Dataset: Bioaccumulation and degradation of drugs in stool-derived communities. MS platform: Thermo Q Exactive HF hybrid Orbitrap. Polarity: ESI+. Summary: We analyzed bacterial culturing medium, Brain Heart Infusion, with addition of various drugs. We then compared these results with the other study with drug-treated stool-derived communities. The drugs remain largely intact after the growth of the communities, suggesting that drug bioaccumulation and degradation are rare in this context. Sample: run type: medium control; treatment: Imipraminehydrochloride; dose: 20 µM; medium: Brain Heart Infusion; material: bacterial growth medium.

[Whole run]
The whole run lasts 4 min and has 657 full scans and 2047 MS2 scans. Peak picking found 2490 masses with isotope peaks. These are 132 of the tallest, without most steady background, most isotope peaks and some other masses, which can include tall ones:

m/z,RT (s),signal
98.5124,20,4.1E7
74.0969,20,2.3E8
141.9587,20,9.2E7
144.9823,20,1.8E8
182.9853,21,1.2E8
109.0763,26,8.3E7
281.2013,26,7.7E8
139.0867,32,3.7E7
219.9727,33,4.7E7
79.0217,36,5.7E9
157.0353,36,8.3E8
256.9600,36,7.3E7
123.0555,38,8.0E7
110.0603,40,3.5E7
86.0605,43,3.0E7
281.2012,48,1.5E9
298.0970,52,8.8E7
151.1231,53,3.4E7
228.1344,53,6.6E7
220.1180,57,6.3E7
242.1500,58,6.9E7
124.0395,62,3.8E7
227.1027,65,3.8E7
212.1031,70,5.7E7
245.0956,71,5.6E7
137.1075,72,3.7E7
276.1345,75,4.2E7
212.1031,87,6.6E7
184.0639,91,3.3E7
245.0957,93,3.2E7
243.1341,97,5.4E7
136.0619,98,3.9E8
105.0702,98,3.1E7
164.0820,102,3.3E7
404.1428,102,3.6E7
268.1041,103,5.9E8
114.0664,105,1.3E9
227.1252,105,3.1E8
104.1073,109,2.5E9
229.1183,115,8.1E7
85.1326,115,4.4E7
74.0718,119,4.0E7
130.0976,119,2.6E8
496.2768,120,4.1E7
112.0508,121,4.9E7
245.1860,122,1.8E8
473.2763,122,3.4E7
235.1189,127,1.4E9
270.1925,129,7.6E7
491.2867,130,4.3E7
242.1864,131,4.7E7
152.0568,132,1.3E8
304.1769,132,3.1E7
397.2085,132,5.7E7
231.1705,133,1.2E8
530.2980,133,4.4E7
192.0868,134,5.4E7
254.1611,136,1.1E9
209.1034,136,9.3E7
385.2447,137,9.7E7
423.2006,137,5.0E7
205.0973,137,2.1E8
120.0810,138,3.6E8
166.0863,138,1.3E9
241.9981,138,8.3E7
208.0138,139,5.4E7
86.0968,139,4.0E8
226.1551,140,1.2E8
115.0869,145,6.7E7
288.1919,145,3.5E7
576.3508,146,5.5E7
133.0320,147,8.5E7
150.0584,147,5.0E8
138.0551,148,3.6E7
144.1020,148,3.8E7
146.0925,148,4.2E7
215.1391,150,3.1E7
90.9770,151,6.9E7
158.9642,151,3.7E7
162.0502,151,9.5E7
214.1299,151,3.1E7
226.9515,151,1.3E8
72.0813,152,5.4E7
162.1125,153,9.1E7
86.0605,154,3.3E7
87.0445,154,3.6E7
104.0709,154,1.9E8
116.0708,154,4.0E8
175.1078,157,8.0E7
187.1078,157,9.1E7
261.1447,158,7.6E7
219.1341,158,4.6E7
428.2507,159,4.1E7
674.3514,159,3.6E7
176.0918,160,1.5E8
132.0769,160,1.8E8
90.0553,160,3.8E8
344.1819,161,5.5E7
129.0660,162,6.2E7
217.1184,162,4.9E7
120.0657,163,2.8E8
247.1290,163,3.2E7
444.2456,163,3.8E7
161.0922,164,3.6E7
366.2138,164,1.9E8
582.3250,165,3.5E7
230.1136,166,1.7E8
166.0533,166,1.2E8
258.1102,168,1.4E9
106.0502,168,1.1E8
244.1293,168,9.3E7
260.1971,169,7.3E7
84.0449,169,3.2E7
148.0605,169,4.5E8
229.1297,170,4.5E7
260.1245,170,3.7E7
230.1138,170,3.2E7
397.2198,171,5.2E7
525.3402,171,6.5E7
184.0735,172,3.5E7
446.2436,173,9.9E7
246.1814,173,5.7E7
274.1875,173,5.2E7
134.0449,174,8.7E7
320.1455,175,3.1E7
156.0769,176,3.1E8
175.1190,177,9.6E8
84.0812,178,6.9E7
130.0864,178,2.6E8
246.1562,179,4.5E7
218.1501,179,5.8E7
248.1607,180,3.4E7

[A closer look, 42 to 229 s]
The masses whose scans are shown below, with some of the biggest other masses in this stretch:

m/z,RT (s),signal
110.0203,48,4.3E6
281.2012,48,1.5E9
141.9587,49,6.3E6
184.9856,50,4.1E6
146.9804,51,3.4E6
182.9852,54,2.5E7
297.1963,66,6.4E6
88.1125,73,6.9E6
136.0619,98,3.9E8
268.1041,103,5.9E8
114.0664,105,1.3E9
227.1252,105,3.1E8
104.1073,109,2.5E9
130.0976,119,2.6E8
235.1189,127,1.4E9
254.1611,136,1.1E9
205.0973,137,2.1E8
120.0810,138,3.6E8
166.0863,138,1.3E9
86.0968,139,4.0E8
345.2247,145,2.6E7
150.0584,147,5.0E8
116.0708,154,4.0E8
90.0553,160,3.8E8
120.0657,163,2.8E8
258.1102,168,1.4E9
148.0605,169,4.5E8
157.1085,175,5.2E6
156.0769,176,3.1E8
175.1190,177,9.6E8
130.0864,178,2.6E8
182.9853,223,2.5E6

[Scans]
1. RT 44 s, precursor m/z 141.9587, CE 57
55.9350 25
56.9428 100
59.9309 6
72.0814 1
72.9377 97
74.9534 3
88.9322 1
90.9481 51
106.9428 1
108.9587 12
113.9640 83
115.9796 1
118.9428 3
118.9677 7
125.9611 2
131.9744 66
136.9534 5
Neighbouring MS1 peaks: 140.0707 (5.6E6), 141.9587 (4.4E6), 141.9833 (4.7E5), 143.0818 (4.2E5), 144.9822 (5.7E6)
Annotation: Likely inorganic or metal-containing ion. (p = 0.80)

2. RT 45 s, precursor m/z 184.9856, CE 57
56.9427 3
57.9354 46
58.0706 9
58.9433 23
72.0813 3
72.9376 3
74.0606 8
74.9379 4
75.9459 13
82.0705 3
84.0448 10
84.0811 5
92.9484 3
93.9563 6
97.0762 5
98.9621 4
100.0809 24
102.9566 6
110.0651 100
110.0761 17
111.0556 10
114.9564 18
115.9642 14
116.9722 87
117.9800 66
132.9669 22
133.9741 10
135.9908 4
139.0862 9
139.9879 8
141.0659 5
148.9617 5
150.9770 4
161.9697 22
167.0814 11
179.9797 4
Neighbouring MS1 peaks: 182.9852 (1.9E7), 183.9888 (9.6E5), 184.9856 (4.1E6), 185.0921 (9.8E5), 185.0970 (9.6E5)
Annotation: Likely inorganic or metal-containing ion. A better scan would help confirm this. (p = 0.78)

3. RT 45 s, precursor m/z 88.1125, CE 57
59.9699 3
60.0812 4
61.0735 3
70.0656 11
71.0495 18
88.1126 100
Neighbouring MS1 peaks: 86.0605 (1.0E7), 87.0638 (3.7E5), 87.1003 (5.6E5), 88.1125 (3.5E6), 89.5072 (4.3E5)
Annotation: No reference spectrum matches. No confident formula. Neutral losses: C2H4 to 60.0812. Low-mass fragments fit 60.0812 C3H10N+.

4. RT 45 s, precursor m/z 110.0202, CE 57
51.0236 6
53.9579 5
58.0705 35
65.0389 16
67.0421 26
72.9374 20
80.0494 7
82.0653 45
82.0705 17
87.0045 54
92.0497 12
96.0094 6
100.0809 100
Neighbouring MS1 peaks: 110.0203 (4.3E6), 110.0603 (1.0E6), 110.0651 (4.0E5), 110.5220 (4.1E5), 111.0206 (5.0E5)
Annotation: Likely inorganic or metal-containing ion. A better scan would help confirm this. (p = 0.90)

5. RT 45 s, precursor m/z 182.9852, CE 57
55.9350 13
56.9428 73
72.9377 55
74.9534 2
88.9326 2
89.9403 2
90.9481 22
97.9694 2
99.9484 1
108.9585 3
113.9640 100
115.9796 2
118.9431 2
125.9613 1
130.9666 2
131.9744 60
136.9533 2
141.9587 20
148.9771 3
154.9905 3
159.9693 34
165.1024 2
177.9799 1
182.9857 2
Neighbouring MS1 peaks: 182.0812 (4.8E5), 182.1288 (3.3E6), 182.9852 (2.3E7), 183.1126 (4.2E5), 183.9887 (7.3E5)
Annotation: Likely inorganic or metal-containing ion. (p = 0.80)

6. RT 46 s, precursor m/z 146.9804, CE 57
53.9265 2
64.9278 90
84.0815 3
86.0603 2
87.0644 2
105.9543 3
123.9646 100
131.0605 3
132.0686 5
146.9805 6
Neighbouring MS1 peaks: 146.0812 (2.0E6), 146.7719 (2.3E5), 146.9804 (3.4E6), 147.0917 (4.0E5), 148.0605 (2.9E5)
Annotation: Likely inorganic or metal-containing ion. (p = 0.80)

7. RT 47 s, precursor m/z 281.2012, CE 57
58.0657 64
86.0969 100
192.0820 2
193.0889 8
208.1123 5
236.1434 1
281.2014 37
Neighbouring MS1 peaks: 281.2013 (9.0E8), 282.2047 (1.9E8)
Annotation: imipramine, C19H24N2, [M+H]+, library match (level 2). SMILES CN(C)CCCN1c2ccccc2CCc2ccccc21.
Peaks:
281.2014 = precursor
236.1434 = C17H18N+
208.1123 = C15H14N+ from *CN1c2ccccc2CCc2ccccc21
86.0969 = C5H12N+ from *CCCN(C)C
58.0657 = C3H8N+ dimethyliminium

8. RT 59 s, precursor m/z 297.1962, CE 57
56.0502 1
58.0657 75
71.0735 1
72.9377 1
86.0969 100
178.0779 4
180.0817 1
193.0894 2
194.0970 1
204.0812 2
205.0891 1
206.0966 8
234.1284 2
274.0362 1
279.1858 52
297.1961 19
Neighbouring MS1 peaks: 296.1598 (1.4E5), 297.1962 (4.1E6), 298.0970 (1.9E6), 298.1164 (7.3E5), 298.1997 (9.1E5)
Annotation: Tentatively CN(C)CCCN1c2ccccc2CC(O)c2ccccc21 (C19H24N2O, [M+H]+). (p = 0.52).
Peaks:
297.1961 = precursor
279.1858 = C19H23N2+
86.0969 = C5H12N+
58.0657 = C3H8N+
Chance of each structure for C19H24N2O [M+H]+:
0.52 CN(C)CCCN1c2ccccc2CC(O)c2ccccc21
0.05 Ditisan (base), CN(C)CCC[N+]1([O-])c2ccccc2CCc2ccccc21
0.43 none of these

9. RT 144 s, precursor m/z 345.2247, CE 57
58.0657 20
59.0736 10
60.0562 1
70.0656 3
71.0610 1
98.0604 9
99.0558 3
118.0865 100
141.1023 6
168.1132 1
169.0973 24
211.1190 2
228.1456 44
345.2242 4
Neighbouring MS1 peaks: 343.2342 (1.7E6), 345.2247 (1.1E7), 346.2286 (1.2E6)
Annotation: The ion is best explained as C14H29N6O4+.
Peaks:
345.2242 = precursor
228.1456 = C9H18N5O2+
169.0973 = C8H13N2O2+
141.1023 = C7H13N2O+
118.0865 = C5H12NO2+
98.0604 = C5H8NO+
58.0657 = C3H8N+

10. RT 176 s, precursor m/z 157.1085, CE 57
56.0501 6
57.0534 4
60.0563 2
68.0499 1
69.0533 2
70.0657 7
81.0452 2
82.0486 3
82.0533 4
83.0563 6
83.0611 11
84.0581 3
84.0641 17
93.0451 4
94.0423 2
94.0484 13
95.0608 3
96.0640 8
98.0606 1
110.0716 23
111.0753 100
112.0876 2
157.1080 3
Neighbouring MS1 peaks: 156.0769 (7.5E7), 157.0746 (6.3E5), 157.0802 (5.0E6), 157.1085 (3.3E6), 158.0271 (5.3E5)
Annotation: Likely multiply charged ion. This ion alone may not settle the call. (p = 0.90) The spectrum may be mixed.

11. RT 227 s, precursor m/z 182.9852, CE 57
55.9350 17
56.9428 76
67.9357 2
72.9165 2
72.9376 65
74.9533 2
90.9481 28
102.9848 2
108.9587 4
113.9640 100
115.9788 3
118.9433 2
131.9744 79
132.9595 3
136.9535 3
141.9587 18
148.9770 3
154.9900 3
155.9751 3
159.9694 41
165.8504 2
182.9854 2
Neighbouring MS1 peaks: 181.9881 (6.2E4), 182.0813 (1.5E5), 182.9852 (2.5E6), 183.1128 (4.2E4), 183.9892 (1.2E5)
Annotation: Likely inorganic or metal-containing ion. (p = 0.80)

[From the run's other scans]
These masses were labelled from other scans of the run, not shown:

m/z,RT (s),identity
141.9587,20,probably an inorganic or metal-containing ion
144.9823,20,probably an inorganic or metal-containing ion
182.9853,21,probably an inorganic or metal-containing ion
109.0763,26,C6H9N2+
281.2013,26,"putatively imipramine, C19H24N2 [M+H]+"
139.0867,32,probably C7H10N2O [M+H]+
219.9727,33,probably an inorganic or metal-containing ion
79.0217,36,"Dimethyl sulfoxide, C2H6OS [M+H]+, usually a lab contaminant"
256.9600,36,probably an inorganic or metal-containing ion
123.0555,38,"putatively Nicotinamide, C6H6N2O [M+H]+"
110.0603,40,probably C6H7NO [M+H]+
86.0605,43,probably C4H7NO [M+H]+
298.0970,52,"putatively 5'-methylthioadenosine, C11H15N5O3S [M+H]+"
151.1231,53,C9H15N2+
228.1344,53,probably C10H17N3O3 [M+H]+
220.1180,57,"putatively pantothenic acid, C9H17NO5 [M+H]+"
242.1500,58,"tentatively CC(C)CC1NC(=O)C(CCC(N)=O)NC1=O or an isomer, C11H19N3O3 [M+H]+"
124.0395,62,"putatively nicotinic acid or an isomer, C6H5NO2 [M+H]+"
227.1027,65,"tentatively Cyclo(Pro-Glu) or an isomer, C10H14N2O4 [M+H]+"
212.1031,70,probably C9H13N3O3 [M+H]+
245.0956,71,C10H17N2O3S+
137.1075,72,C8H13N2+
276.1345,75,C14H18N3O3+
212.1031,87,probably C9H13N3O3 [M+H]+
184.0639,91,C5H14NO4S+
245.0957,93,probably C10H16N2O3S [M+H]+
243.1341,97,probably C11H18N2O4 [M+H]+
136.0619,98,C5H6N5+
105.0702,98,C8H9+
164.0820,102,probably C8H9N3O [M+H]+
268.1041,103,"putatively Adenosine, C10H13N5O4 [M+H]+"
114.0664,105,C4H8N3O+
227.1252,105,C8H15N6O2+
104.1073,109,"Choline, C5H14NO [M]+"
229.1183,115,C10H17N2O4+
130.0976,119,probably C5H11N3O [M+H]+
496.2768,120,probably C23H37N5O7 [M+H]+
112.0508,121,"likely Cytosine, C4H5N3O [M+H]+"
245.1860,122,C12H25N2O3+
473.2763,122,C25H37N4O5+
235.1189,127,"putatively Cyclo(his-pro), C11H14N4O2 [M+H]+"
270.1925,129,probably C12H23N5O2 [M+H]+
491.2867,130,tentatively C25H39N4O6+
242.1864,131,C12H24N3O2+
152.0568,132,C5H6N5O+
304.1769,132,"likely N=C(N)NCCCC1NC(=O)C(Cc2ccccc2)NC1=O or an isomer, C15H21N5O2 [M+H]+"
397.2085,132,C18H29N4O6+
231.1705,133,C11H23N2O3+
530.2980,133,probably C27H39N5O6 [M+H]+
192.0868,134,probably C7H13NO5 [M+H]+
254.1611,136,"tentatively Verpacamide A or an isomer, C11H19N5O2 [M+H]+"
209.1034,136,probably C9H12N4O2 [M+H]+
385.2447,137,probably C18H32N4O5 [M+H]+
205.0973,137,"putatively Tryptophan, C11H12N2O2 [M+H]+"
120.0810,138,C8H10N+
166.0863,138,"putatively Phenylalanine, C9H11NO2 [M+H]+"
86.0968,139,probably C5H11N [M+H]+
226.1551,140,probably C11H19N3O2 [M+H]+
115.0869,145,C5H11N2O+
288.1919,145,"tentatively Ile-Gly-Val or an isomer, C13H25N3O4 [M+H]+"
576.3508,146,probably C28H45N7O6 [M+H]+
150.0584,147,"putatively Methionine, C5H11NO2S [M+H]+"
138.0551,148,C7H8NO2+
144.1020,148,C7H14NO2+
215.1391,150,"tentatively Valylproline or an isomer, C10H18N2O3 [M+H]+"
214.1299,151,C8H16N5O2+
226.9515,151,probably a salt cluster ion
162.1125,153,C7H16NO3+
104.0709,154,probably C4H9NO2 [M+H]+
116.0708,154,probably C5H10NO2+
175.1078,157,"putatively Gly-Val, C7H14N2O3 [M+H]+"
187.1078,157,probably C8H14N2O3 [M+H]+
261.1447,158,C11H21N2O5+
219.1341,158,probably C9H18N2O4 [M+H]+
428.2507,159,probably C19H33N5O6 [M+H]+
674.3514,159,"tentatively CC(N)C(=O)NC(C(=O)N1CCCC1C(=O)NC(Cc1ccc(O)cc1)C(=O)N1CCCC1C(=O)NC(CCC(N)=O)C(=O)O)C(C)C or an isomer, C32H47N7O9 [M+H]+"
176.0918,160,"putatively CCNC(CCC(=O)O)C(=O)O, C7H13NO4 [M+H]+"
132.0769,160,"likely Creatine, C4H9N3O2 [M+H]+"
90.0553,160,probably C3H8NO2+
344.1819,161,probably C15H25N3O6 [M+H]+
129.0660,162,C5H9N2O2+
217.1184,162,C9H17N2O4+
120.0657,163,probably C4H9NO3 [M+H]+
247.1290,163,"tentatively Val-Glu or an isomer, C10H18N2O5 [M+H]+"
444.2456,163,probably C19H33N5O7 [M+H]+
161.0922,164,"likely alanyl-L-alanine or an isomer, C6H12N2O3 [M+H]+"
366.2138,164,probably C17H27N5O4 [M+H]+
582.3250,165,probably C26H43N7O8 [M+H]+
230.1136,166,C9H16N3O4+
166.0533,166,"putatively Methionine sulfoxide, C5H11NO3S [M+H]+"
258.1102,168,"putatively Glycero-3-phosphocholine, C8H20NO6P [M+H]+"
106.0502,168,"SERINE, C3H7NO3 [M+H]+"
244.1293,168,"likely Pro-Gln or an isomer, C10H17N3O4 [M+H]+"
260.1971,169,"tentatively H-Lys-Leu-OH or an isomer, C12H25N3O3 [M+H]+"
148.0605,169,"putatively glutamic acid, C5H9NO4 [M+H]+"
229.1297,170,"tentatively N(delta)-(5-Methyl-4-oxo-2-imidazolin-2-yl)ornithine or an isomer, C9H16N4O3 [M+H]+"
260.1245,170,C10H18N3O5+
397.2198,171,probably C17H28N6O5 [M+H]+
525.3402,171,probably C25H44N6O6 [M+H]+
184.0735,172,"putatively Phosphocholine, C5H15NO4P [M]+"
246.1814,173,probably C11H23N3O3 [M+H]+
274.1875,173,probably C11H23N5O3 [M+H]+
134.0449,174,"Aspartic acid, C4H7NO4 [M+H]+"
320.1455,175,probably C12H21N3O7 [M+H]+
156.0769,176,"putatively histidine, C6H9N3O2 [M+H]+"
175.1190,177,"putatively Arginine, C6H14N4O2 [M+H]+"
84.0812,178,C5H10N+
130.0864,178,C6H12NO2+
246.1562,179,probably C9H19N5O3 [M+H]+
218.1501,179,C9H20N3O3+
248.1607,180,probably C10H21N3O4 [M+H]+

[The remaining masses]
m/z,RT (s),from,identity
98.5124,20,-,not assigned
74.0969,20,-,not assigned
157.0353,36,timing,"probably [2M+H]+ of the molecule that gives 79.0217 (Dimethyl sulfoxide), usually a lab contaminant"
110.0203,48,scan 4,probably an inorganic or metal-containing ion
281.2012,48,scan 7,"putatively imipramine, C19H24N2 [M+H]+"
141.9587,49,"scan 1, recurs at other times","probably an inorganic or metal-containing ion (perhaps background, or a peak's tail)"
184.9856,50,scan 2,probably an inorganic or metal-containing ion
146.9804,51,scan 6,probably an inorganic or metal-containing ion
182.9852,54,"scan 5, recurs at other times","probably an inorganic or metal-containing ion (perhaps background, or a peak's tail)"
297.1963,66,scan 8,"tentatively CN(C)CCCN1c2ccccc2CC(O)c2ccccc21, C19H24N2O [M+H]+"
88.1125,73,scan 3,not assigned
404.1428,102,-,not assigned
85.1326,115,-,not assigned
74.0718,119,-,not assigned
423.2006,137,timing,probably [M+K]+ of the molecule that gives 385.2447 (C18H32N4O5)
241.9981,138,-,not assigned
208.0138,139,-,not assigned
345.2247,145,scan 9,C14H29N6O4+
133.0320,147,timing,probably [M+H-NH3]+ of the molecule that gives 150.0584 (putatively Methionine)
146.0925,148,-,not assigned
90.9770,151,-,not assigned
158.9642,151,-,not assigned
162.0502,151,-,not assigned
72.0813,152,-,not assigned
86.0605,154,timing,probably [M+H-H2O]+ of the molecule that gives 104.0709 (C4H9NO2)
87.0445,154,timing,probably [M+H-NH3]+ of the molecule that gives 104.0709 (C4H9NO2)
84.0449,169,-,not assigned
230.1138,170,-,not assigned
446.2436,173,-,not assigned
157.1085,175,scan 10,probably a multiply charged ion
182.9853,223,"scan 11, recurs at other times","probably an inorganic or metal-containing ion (perhaps background, or a peak's tail)"

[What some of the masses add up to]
- At 36 s, 2 masses probably come from one molecule, Dimethyl sulfoxide (C2H6OS), usually a lab contaminant: 79.0217 [M+H]+ and 157.0353 [2M+H]+.
- At 137 s, 2 masses probably come from one molecule, C18H32N4O5: 385.2447 [M+H]+ and 423.2006 [M+K]+.
- At 147 s, 2 masses probably come from one molecule, putatively Methionine (C5H11NO2S): 150.0584 [M+H]+ and 133.0320 [M+H-NH3]+.
- At 154 s, 3 masses probably come from one molecule, C4H9NO2: 104.0709 [M+H]+, 86.0605 [M+H-H2O]+ and 87.0445 [M+H-NH3]+.